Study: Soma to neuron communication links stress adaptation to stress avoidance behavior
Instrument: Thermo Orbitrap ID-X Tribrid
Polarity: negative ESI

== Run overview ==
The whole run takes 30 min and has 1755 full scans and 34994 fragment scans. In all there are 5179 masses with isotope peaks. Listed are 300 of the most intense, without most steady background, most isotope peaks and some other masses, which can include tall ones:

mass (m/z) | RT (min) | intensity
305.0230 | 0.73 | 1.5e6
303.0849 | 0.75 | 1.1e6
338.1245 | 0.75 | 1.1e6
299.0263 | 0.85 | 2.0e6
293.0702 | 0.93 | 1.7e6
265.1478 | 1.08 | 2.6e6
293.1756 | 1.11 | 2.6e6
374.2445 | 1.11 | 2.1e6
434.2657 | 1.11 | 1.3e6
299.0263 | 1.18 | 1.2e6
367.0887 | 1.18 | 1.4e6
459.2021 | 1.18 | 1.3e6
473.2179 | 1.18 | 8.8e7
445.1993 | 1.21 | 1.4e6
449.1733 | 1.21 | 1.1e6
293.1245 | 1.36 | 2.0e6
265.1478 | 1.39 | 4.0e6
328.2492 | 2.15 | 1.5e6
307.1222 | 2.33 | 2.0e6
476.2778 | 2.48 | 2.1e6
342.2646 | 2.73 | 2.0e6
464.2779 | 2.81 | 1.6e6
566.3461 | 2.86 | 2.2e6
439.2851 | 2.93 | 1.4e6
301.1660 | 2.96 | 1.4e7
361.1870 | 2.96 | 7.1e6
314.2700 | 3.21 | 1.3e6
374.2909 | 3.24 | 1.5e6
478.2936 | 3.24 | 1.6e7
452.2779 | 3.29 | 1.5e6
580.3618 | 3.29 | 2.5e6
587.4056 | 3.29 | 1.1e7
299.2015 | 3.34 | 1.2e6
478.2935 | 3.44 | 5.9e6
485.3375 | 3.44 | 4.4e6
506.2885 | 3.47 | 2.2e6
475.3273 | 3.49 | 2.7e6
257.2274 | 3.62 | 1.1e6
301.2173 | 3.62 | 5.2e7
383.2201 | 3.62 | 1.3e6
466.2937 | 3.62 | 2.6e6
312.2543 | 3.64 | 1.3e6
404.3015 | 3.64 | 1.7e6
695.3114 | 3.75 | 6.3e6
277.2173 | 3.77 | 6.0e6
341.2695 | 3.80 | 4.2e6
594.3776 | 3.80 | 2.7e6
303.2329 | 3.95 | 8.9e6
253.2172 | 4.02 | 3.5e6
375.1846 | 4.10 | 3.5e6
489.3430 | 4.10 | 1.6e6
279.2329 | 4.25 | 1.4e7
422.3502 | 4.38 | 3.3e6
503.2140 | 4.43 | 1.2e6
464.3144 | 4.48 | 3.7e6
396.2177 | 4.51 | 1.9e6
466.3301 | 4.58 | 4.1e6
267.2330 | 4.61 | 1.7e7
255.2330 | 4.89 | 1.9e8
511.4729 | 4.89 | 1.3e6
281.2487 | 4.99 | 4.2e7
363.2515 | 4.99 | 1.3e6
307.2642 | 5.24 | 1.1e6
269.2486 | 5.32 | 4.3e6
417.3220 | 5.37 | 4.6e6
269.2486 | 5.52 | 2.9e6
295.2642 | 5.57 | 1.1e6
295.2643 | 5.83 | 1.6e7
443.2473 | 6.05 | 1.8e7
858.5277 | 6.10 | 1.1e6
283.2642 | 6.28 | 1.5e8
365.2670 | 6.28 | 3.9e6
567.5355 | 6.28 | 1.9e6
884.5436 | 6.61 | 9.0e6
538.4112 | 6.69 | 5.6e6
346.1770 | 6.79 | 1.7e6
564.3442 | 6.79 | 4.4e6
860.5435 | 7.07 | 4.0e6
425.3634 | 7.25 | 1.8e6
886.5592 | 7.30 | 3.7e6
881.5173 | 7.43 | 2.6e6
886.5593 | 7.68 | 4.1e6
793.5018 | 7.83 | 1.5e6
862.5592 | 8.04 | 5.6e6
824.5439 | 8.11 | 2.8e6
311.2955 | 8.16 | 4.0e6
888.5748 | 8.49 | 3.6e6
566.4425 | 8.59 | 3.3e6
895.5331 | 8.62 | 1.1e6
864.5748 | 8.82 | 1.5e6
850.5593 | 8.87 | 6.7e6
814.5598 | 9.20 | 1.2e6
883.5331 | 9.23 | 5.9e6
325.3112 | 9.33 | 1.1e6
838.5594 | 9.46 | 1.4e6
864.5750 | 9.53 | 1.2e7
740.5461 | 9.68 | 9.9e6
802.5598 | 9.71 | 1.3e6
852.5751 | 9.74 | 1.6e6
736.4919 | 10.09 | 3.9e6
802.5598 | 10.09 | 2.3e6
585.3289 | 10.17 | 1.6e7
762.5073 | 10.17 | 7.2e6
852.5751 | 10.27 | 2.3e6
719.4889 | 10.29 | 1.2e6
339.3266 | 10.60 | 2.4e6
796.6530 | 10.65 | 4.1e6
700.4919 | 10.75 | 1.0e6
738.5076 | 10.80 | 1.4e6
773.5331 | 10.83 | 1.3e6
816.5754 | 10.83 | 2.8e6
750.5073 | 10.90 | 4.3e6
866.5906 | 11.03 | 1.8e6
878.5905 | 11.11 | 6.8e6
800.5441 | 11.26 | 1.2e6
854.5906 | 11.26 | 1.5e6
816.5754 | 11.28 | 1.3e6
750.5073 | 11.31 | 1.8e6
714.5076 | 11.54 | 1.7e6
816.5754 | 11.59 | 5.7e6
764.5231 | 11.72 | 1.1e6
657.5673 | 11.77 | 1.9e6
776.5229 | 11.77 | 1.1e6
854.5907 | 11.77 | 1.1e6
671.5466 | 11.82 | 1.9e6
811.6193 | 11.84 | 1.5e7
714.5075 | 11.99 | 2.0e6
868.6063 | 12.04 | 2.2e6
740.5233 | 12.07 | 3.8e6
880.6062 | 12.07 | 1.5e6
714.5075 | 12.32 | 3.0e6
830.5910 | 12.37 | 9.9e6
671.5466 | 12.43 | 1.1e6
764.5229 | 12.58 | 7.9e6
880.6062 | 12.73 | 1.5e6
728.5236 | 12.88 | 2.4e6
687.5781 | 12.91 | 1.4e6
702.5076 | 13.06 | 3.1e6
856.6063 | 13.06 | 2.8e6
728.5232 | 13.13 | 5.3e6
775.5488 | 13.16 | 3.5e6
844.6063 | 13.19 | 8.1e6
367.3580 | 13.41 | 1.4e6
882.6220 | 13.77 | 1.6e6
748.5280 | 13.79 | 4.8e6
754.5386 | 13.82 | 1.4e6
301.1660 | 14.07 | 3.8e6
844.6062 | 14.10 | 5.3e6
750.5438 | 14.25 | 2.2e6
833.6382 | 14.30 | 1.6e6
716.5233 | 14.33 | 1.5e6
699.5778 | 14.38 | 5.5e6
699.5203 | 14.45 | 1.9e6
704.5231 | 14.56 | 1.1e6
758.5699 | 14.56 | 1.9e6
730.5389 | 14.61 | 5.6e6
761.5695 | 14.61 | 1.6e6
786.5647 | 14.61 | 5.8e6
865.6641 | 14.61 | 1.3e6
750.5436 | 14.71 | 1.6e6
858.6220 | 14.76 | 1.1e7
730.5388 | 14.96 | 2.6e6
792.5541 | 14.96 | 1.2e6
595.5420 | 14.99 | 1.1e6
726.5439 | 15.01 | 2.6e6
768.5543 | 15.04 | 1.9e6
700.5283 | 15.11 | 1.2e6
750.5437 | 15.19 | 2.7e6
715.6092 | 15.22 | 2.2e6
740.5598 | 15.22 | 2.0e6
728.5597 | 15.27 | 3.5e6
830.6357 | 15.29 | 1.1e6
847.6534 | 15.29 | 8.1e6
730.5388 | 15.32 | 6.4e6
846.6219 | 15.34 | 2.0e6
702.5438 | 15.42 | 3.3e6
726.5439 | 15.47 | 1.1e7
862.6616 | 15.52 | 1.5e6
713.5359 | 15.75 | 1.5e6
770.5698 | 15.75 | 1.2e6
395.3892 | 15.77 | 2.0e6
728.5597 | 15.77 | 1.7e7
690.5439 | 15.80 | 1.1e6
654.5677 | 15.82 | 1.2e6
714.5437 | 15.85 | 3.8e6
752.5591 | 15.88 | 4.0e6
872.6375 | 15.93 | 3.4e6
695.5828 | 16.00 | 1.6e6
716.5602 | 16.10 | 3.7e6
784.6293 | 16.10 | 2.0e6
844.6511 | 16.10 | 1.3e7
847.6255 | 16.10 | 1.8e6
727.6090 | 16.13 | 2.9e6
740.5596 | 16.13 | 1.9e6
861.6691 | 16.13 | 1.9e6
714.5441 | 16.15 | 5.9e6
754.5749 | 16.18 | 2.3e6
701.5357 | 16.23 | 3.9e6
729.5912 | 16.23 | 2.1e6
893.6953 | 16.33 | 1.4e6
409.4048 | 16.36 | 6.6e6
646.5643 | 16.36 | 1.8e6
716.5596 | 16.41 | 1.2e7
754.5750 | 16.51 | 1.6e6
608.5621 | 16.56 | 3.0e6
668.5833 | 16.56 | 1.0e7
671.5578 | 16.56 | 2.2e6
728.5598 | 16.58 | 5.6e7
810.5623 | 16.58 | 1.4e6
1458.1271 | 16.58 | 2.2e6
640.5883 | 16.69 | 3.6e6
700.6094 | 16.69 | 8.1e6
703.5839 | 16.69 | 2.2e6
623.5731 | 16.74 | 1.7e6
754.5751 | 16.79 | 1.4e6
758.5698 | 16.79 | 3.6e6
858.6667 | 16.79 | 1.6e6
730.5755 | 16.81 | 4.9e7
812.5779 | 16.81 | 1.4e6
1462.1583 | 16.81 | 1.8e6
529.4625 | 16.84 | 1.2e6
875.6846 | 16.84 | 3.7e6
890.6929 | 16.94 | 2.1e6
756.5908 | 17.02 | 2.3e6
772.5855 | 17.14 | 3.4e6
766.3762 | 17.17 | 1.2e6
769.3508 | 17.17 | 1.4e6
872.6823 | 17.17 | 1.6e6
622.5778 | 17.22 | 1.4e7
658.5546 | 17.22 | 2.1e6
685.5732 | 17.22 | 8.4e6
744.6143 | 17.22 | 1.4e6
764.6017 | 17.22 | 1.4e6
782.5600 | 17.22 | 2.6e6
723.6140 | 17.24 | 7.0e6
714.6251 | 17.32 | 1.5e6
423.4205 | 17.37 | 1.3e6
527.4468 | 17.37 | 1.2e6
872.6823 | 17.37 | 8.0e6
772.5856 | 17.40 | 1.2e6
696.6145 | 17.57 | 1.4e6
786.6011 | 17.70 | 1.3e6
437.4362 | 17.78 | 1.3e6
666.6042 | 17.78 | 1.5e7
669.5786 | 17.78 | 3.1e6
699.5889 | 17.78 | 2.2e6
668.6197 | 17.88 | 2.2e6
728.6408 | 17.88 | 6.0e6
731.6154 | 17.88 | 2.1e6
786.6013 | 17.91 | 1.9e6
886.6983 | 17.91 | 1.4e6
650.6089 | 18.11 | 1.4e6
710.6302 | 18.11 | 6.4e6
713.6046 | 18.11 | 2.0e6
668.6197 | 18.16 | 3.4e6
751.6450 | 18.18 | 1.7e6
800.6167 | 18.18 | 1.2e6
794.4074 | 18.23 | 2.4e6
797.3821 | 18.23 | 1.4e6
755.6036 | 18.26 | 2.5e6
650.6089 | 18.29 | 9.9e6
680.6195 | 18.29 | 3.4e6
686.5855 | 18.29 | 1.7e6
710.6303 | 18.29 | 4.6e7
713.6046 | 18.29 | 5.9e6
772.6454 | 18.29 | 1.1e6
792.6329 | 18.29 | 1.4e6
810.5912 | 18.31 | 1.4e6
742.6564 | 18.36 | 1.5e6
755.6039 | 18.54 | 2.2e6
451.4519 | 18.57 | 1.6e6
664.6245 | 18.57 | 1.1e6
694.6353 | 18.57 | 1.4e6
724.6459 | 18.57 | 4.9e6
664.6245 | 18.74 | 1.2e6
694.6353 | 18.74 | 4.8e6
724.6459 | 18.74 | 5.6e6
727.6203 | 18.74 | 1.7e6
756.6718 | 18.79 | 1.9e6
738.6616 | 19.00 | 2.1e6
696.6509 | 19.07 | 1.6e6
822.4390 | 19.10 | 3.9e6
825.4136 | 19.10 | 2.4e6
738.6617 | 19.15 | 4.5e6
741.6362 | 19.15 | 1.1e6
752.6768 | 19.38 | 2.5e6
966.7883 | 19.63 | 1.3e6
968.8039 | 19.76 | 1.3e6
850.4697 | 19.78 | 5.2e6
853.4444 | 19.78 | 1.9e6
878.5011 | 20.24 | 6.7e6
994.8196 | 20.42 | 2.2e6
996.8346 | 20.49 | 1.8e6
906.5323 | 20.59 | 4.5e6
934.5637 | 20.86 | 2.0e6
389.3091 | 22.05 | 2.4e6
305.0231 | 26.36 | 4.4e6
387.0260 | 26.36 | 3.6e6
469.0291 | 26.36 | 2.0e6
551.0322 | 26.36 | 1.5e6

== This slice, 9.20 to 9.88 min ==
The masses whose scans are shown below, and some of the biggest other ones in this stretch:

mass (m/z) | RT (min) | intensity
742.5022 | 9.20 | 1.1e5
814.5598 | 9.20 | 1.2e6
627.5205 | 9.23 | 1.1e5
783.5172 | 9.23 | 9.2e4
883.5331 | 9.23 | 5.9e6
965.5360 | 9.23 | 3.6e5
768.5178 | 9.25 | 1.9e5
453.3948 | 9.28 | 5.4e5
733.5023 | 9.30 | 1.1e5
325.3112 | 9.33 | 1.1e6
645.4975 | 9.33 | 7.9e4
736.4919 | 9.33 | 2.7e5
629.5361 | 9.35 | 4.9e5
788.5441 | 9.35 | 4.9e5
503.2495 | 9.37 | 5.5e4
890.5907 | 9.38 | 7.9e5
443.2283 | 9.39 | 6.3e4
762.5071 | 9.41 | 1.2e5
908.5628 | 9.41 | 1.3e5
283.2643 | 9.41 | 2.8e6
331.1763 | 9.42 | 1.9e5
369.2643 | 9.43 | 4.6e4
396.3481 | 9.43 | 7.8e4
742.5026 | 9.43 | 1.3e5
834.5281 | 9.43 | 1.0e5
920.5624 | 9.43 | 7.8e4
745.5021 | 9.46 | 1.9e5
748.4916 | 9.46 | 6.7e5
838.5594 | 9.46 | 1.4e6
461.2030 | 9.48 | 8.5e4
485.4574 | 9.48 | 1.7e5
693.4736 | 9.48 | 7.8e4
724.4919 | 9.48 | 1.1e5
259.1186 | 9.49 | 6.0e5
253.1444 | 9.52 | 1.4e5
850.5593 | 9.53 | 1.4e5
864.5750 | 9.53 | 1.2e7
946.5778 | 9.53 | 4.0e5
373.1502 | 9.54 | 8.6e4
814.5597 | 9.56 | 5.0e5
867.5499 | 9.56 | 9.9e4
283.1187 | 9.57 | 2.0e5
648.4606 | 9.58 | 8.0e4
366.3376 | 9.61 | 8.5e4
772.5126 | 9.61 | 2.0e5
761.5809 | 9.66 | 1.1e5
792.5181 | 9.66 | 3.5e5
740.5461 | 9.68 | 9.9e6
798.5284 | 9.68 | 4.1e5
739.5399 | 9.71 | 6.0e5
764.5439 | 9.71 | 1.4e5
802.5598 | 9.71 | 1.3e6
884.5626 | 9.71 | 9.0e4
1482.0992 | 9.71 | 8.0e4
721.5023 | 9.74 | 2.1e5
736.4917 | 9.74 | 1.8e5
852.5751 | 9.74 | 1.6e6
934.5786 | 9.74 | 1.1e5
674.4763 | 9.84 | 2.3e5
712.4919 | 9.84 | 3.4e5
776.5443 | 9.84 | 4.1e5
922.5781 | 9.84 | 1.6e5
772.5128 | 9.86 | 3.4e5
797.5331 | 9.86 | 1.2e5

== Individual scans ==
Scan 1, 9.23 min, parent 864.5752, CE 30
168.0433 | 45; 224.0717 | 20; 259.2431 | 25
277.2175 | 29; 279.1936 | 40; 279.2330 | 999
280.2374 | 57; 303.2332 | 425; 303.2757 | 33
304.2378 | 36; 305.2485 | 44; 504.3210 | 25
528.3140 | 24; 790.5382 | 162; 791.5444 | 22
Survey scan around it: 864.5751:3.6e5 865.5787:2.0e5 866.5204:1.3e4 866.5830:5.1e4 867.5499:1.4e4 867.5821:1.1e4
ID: phosphatidylcholine; PC 18:2_20:4; C46H80NO8P; [M+CH3COO]-. Chain lengths come from the fragments; sn-positions and double-bond positions are open.
Peak formulas, by exact mass:
168.0433 C4H11NO4P-
279.2330 C18H31O2-
303.2332 C20H31O2-
305.2485 C20H33O2-
790.5382 C45H77NO8P- (loss of C3H6O2)

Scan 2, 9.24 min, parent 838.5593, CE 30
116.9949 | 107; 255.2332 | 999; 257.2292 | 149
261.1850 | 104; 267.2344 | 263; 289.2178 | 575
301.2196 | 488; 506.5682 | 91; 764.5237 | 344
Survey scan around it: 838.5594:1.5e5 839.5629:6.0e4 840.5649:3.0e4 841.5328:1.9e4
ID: PC 17:1_19:4, C44H78NO8P, [M+CH3COO]-; phosphatidylcholine by its class-specific fragments.
Peak formulas, by exact mass:
255.2332 C16H31O2-
289.2178 C19H29O2-
506.5682 C35H72N-
764.5237 C43H75NO8P- (loss of C3H6O2)

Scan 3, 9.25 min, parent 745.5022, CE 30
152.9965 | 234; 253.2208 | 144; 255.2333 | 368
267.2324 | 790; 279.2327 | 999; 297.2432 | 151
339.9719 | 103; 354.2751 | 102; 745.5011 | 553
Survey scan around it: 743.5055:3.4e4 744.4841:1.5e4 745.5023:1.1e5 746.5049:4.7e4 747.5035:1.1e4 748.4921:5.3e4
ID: Lipid: PG 34:2 (C40H75O10P, [M-H]-).
Peak formulas, by exact mass:
152.9965 C3H6O5P-
255.2333 C16H31O2-
267.2324 C17H31O2-
279.2327 C18H31O2-
297.2432 C18H33O3-
745.5011 C40H74O10P- (precursor)

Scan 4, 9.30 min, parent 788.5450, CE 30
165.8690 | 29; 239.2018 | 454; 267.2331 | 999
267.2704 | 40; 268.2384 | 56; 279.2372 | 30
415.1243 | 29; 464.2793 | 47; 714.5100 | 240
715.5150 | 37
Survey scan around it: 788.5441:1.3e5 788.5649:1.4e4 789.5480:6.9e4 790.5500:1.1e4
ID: Lipid: PC 15:1_17:1 (C40H76NO8P, [M+CH3COO]-).
Peak formulas, by exact mass:
239.2018 C15H27O2-
267.2331 C17H31O2-
267.2704 C18H35O-
464.2793 C22H43NO7P-
714.5100 C39H73NO8P- (loss of C3H6O2)

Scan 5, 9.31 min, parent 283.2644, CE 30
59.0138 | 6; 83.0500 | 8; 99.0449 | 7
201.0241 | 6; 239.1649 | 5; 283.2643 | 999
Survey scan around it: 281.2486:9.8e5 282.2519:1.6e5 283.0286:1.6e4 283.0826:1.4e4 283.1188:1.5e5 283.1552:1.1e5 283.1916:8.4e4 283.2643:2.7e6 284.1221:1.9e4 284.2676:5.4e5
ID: Composition C18H35O2-; not identified further. Likely class: Fatty Acyls. Possibly formed in the source.
Peak formulas, by exact mass:
59.0138 C2H3O2-
83.0500 C5H7O-
99.0449 C5H7O2- (loss of C13H28)
283.2643 C18H35O2- (precursor)

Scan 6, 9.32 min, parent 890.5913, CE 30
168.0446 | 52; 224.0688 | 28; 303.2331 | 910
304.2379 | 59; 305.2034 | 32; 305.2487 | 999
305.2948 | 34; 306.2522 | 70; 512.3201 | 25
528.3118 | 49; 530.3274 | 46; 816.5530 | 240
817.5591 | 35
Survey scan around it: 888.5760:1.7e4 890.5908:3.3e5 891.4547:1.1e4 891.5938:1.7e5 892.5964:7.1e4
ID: [M+CH3COO]- of PC 20:3_20:4, C48H82NO8P (rule-based lipid annotation).
Peak formulas, by exact mass:
168.0446 C11H6NO-
303.2331 C20H31O2-
305.2487 C20H33O2-
816.5530 C47H79NO8P- (loss of C3H6O2)

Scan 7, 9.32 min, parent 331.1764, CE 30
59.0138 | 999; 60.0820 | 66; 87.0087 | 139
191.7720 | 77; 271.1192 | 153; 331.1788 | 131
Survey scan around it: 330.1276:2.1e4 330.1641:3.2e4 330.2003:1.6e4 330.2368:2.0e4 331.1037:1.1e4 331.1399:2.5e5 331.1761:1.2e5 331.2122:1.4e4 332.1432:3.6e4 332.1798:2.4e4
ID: Composition C16H27O7-; not identified further.
Peak formulas, by exact mass:
59.0138 C2H3O2-
87.0087 C3H3O3-
271.1192 C13H19O6- (loss of C3H8O)
331.1788 C16H27O7- (precursor)

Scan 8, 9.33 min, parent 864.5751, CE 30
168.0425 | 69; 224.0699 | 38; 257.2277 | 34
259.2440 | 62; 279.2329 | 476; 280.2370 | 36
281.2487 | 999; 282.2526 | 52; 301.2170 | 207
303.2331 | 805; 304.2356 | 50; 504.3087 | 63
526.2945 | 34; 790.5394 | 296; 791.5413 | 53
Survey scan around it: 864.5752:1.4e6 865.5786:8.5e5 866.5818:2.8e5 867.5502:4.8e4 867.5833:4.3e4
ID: Level 3: PC 38:6 | C46H80NO8P | [M+CH3COO]-. Sum composition; the individual chains are not resolved.
Peak formulas, by exact mass:
168.0425 C4H11NO4P-
259.2440 C19H31-
279.2329 C18H31O2-
281.2487 C18H33O2-
301.2170 C20H29O2-
303.2331 C20H31O2-
504.3087 C25H47NO7P-
790.5394 C45H77NO8P- (loss of C3H6O2)

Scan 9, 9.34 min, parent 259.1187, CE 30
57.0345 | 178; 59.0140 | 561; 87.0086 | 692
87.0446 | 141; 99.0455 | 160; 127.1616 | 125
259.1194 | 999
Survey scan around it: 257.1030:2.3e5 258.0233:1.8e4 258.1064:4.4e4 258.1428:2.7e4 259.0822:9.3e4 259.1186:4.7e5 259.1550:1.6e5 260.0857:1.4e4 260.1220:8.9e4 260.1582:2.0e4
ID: Composition C12H19O6-; not identified further.
Peak formulas, by exact mass:
57.0345 C3H5O-
59.0140 C2H3O2-
87.0086 C3H3O3- (loss of C9H16O3)
87.0446 C4H7O2- (loss of C8H12O4)
99.0455 C5H7O2- (loss of C7H12O4)
259.1194 C12H19O6- (precursor)

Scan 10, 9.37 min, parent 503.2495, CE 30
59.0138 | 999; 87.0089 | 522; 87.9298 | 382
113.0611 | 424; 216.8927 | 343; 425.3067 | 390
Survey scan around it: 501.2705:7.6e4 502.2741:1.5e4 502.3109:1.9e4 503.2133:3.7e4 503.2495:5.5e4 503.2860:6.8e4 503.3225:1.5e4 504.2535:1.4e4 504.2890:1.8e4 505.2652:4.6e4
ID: Ion formula probably C24H39O11-. Another ion of the same compound would help confirm this. The spectrum may be mixed.
Peak formulas, by exact mass:
59.0138 C2H3O2-
87.0089 C3H3O3-
113.0611 C6H9O2-

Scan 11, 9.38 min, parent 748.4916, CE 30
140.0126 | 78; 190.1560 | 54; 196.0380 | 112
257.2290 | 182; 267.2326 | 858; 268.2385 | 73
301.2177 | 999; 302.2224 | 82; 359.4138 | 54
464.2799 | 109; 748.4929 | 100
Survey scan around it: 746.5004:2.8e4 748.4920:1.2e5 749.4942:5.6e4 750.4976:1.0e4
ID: Fragments are those of a phosphatidylethanolamine. Mass fits PE 17:1_20:5, C42H72NO8P, as [M-H]-.
Peak formulas, by exact mass:
140.0126 C2H7NO4P-
196.0380 C5H11NO5P-
267.2326 C17H31O2-
301.2177 C20H29O2-
748.4929 C42H71NO8P- (precursor)

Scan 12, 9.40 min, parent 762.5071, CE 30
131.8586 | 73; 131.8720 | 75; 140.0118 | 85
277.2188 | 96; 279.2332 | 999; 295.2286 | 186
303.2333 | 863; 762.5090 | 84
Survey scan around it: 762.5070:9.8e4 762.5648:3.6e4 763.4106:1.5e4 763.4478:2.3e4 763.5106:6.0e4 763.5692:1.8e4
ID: Lipid: PE 18:2_20:4 (C43H74NO8P, [M-H]-).
Peak formulas, by exact mass:
140.0118 C2H7NO4P-
279.2332 C18H31O2-
295.2286 C18H31O3-
303.2333 C20H31O2-
762.5090 C43H73NO8P- (precursor)

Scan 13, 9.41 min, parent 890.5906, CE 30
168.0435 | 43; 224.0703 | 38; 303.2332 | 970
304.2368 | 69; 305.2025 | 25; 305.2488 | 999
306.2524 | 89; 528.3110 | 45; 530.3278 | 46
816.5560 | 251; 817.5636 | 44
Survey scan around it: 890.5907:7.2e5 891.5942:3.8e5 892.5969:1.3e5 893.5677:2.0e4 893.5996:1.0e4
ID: Lipid: PC 20:3_20:4 (C48H82NO8P, [M+CH3COO]-).
Peak formulas, by exact mass:
168.0435 C4H11NO4P-
303.2332 C20H31O2-
305.2488 C20H33O2-
528.3110 C27H47NO7P-
816.5560 C47H79NO8P- (loss of C3H6O2)

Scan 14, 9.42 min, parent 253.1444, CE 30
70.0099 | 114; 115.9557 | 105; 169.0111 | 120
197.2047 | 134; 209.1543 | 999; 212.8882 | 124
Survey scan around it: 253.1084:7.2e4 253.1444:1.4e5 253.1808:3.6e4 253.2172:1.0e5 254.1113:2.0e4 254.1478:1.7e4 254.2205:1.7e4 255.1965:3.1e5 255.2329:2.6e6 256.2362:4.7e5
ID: Likely formula C14H22O4 ([M-H]-, ion C14H21O4-).
Peak formulas, by exact mass:
209.1543 C13H21O2- (loss of CO2)
Chance of each structure for C14H22O4 [M-H]-:
C=C1C(=O)OC(CCCCCCCC)C1C(=O)O (27%)
4-methyl-2-octyl-5-oxo-2H-furan-3-carboxylic acid, CCCCCCCCC1OC(=O)C(C)=C1C(=O)O (3%)
something else (70%)

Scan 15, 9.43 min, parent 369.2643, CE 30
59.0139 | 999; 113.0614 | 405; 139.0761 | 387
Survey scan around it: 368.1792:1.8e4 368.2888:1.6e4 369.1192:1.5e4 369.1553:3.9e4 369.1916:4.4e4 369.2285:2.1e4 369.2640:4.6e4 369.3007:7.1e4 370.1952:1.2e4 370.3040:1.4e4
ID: Composition C21H37O5-; not identified further.
Peak formulas, by exact mass:
59.0139 C2H3O2-
113.0614 C6H9O2-
139.0761 C8H11O2-

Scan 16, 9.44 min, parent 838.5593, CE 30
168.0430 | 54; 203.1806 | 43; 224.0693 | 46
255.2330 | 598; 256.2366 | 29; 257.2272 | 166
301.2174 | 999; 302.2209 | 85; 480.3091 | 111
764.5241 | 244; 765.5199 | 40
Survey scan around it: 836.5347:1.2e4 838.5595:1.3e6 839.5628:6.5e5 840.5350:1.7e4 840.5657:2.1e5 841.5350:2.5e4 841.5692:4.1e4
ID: The fragments point to phosphatidylcholine: PC 16:0_20:5, C44H78NO8P, [M+CH3COO]-. Double-bond positions are not determined.
Peak formulas, by exact mass:
168.0430 C4H11NO4P-
203.1806 C15H23-
224.0693 C7H15NO5P-
255.2330 C16H31O2-
257.2272 C19H29-
301.2174 C20H29O2-
480.3091 C23H47NO7P-
764.5241 C43H75NO8P- (loss of C3H6O2)

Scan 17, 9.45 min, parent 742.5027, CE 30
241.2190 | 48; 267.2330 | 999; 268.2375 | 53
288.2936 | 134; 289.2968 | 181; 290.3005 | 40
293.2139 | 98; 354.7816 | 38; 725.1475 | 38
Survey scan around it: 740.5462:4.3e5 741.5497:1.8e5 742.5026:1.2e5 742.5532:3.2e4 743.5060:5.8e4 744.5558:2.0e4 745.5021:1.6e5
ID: Ion formula probably C40H73NO9P-.
Peak formulas, by exact mass:
267.2330 C17H31O2-

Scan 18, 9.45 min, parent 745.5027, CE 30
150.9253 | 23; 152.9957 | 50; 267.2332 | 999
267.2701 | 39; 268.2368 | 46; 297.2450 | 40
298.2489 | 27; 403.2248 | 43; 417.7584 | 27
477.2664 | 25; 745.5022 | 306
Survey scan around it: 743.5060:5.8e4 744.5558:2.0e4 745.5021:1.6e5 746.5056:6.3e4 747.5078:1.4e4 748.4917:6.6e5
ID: Level 3: PG 17:1_17:1 | C40H75O10P | [M-H]-. Chain lengths come from the fragments; sn-positions and double-bond positions are open.
Peak formulas, by exact mass:
152.9957 C3H6O5P-
267.2332 C17H31O2-
403.2248 C20H36O6P-
745.5022 C40H74O10P- (precursor)

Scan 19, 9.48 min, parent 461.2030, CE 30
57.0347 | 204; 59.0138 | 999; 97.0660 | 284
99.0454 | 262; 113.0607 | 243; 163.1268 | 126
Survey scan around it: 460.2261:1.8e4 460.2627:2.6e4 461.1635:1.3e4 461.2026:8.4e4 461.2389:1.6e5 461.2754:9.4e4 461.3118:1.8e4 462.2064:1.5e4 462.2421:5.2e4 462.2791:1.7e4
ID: Composition C21H33O11-; not identified further.
Peak formulas, by exact mass:
57.0347 C3H5O-
59.0138 C2H3O2-
97.0660 C6H9O-
99.0454 C5H7O2-
113.0607 C6H9O2-

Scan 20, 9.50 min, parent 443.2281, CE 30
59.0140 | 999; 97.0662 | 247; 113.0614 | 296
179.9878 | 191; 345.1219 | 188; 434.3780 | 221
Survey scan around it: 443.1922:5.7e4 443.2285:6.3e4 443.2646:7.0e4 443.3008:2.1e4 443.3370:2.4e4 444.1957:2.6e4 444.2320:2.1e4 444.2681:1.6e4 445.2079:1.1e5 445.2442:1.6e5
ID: Ion formula probably C22H35O9-. Another ion of the same compound would help confirm this. The spectrum may be mixed.
Peak formulas, by exact mass:
59.0140 C2H3O2-
97.0662 C6H9O-
113.0614 C6H9O2-

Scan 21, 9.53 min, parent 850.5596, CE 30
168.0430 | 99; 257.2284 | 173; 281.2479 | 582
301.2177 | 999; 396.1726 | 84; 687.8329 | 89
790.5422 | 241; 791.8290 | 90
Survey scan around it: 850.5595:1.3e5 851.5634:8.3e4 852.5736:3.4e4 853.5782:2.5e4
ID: [M+HCOO]- of PC 18:1_20:5, C46H80NO8P (rule-based lipid annotation).
Peak formulas, by exact mass:
168.0430 C4H11NO4P-
257.2284 C19H29-
281.2479 C18H33O2-
301.2177 C20H29O2-
396.1726 C23H27NO3P-

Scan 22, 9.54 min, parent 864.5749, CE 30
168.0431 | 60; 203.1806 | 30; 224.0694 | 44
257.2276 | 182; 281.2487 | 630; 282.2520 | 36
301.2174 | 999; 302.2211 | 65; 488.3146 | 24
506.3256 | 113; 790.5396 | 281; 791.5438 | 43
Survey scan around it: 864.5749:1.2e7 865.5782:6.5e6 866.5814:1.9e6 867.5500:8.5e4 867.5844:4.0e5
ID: Fragments are those of a phosphatidylcholine. Mass fits PC 18:1_20:5, C46H80NO8P, as [M+CH3COO]-. Chain lengths come from the fragments; sn-positions and double-bond positions are open.
Peak formulas, by exact mass:
168.0431 C4H11NO4P-
224.0694 C7H15NO5P-
257.2276 C19H29-
281.2487 C18H33O2-
301.2174 C20H29O2-
506.3256 C25H49NO7P-
790.5396 C45H77NO8P- (loss of C3H6O2)

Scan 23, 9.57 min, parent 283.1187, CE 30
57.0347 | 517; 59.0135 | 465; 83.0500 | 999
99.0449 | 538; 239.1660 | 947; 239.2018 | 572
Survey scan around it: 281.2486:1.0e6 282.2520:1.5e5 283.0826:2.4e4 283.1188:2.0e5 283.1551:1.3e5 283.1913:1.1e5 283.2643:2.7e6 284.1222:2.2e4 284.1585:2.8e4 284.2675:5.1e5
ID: Composition C14H19O6-; not identified further. A better scan would help confirm this. The spectrum may be mixed.
Peak formulas, by exact mass:
57.0347 C3H5O-
59.0135 C2H3O2-
83.0500 C5H7O-
99.0449 C5H7O2- (loss of C9H12O4)

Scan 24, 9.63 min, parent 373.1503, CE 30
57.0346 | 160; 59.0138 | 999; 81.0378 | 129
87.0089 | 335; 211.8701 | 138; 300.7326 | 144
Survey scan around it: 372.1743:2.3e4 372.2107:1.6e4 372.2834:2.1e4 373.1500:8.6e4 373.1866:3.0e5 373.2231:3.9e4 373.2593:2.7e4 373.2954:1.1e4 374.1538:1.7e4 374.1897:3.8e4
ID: Ion formula probably C17H25O9-. A better scan would help confirm this. The spectrum may be mixed.
Peak formulas, by exact mass:
57.0346 C3H5O-
59.0138 C2H3O2-
87.0089 C3H3O3-

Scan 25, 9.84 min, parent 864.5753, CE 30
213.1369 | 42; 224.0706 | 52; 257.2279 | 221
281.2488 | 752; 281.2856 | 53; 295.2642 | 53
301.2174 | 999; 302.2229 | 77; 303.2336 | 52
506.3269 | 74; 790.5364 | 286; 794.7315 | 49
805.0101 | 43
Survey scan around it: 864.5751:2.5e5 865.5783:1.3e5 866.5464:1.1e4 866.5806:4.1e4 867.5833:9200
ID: Lipid: PC 18:1_20:5 (C46H80NO8P, [M+CH3COO]-).
Peak formulas, by exact mass:
257.2279 C19H29-
281.2488 C18H33O2-
281.2856 C19H37O-
295.2642 C19H35O2-
301.2174 C20H29O2-
303.2336 C20H31O2-
506.3269 C25H49NO7P-

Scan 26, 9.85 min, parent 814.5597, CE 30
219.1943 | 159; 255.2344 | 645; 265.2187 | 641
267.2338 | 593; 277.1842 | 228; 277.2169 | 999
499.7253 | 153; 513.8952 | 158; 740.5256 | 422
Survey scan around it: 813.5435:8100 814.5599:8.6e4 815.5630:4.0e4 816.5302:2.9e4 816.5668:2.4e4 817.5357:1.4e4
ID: Lipid: PC 34:3 (C42H78NO8P, [M+CH3COO]-).
Peak formulas, by exact mass:
267.2338 C17H31O2-
277.1842 C20H23N-•
277.2169 C18H29O2-
740.5256 C41H75NO8P- (loss of C3H6O2)

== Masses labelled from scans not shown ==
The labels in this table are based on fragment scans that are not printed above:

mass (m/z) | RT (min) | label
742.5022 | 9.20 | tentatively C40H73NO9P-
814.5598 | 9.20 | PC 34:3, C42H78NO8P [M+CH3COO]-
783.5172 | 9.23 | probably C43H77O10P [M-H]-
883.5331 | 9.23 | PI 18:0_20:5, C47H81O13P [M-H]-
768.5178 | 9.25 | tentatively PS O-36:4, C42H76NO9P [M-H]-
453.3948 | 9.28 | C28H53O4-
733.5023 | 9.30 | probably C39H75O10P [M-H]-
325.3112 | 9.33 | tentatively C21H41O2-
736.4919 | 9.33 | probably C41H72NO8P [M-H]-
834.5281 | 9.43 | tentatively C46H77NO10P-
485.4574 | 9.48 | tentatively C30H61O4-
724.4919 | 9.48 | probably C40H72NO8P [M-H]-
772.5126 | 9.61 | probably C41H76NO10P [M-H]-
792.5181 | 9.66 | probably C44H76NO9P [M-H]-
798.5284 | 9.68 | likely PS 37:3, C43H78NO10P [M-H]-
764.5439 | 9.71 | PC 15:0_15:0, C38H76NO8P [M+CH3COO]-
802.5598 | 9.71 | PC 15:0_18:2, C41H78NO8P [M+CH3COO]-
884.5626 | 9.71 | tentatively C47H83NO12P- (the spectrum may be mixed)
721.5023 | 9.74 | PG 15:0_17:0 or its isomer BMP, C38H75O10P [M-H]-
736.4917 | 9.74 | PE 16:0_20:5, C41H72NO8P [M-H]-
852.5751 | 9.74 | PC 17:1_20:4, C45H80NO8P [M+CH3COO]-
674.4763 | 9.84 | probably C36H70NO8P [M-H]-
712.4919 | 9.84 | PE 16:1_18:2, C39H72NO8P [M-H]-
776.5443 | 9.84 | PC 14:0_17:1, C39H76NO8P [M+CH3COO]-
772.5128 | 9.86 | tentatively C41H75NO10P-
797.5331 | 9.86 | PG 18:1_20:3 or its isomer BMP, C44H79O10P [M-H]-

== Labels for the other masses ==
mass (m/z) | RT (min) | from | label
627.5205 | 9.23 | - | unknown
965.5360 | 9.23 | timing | probably [M-H+CH3COONa]- of the molecule that gives 883.5331 (PI 18:0_20:5)
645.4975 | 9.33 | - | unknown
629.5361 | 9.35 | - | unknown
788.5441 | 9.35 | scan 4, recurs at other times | PC 15:1_17:1, C40H76NO8P [M+CH3COO]- (perhaps background, or a peak's tail)
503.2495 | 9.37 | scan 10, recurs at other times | tentatively C24H39O11- (the spectrum may be mixed) (perhaps background, or a peak's tail)
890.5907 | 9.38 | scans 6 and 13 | PC 20:3_20:4, C48H82NO8P [M+CH3COO]-
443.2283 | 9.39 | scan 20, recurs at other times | tentatively C22H35O9- (the spectrum may be mixed) (perhaps background, or a peak's tail)
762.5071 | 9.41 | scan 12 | PE 18:2_20:4, C43H74NO8P [M-H]-
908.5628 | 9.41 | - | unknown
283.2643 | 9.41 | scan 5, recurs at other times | C18H35O2- (perhaps background, or a peak's tail)
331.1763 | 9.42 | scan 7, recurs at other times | C16H27O7- (perhaps background, or a peak's tail)
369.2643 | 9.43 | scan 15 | C21H37O5-
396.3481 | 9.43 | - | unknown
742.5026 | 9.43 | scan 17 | tentatively C40H73NO9P-
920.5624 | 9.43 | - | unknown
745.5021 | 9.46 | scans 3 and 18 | PG 34:2 or its isomer BMP, C40H75O10P [M-H]-
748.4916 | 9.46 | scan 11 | PE 17:1_20:5, C42H72NO8P [M-H]-
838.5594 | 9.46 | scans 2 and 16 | PC 17:1_19:4, C44H78NO8P [M+CH3COO]-
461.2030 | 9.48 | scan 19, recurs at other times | C21H33O11- (perhaps background, or a peak's tail)
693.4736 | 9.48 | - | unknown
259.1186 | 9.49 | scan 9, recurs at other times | C12H19O6- (perhaps background, or a peak's tail)
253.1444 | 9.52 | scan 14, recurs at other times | probably C14H22O4 [M-H]- (perhaps background, or a peak's tail)
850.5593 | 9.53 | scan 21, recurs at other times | PC 18:1_20:5, C46H80NO8P [M+HCOO]- (perhaps background, or a peak's tail)
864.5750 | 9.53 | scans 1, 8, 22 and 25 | PC 18:2_20:4, C46H80NO8P [M+CH3COO]-
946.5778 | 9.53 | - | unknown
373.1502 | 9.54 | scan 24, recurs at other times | tentatively C17H25O9- (the spectrum may be mixed) (perhaps background, or a peak's tail)
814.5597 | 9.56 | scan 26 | PC 34:3, C42H78NO8P [M+CH3COO]-
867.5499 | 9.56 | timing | probably [M+NO3]- of the molecule that gives 864.5750 (PC 18:2_20:4)
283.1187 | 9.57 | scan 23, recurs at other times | probably C14H19O6- (the spectrum may be mixed) (perhaps background, or a peak's tail)
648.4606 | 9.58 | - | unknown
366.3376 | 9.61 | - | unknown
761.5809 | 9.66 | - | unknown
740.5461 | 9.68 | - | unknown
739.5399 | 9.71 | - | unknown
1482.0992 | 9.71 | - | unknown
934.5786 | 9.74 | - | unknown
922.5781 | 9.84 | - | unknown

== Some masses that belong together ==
- At 9.23 min, 2 masses probably come from one molecule, PI 18:0_20:5 (C47H81O13P): 883.5331 [M-H]- and 965.5360 [M-H+CH3COONa]-.
- At 9.53 min, 2 masses probably come from one molecule, PC 18:2_20:4 (C46H80NO8P): 864.5750 [M+CH3COO]- and 867.5499 [M+NO3]-.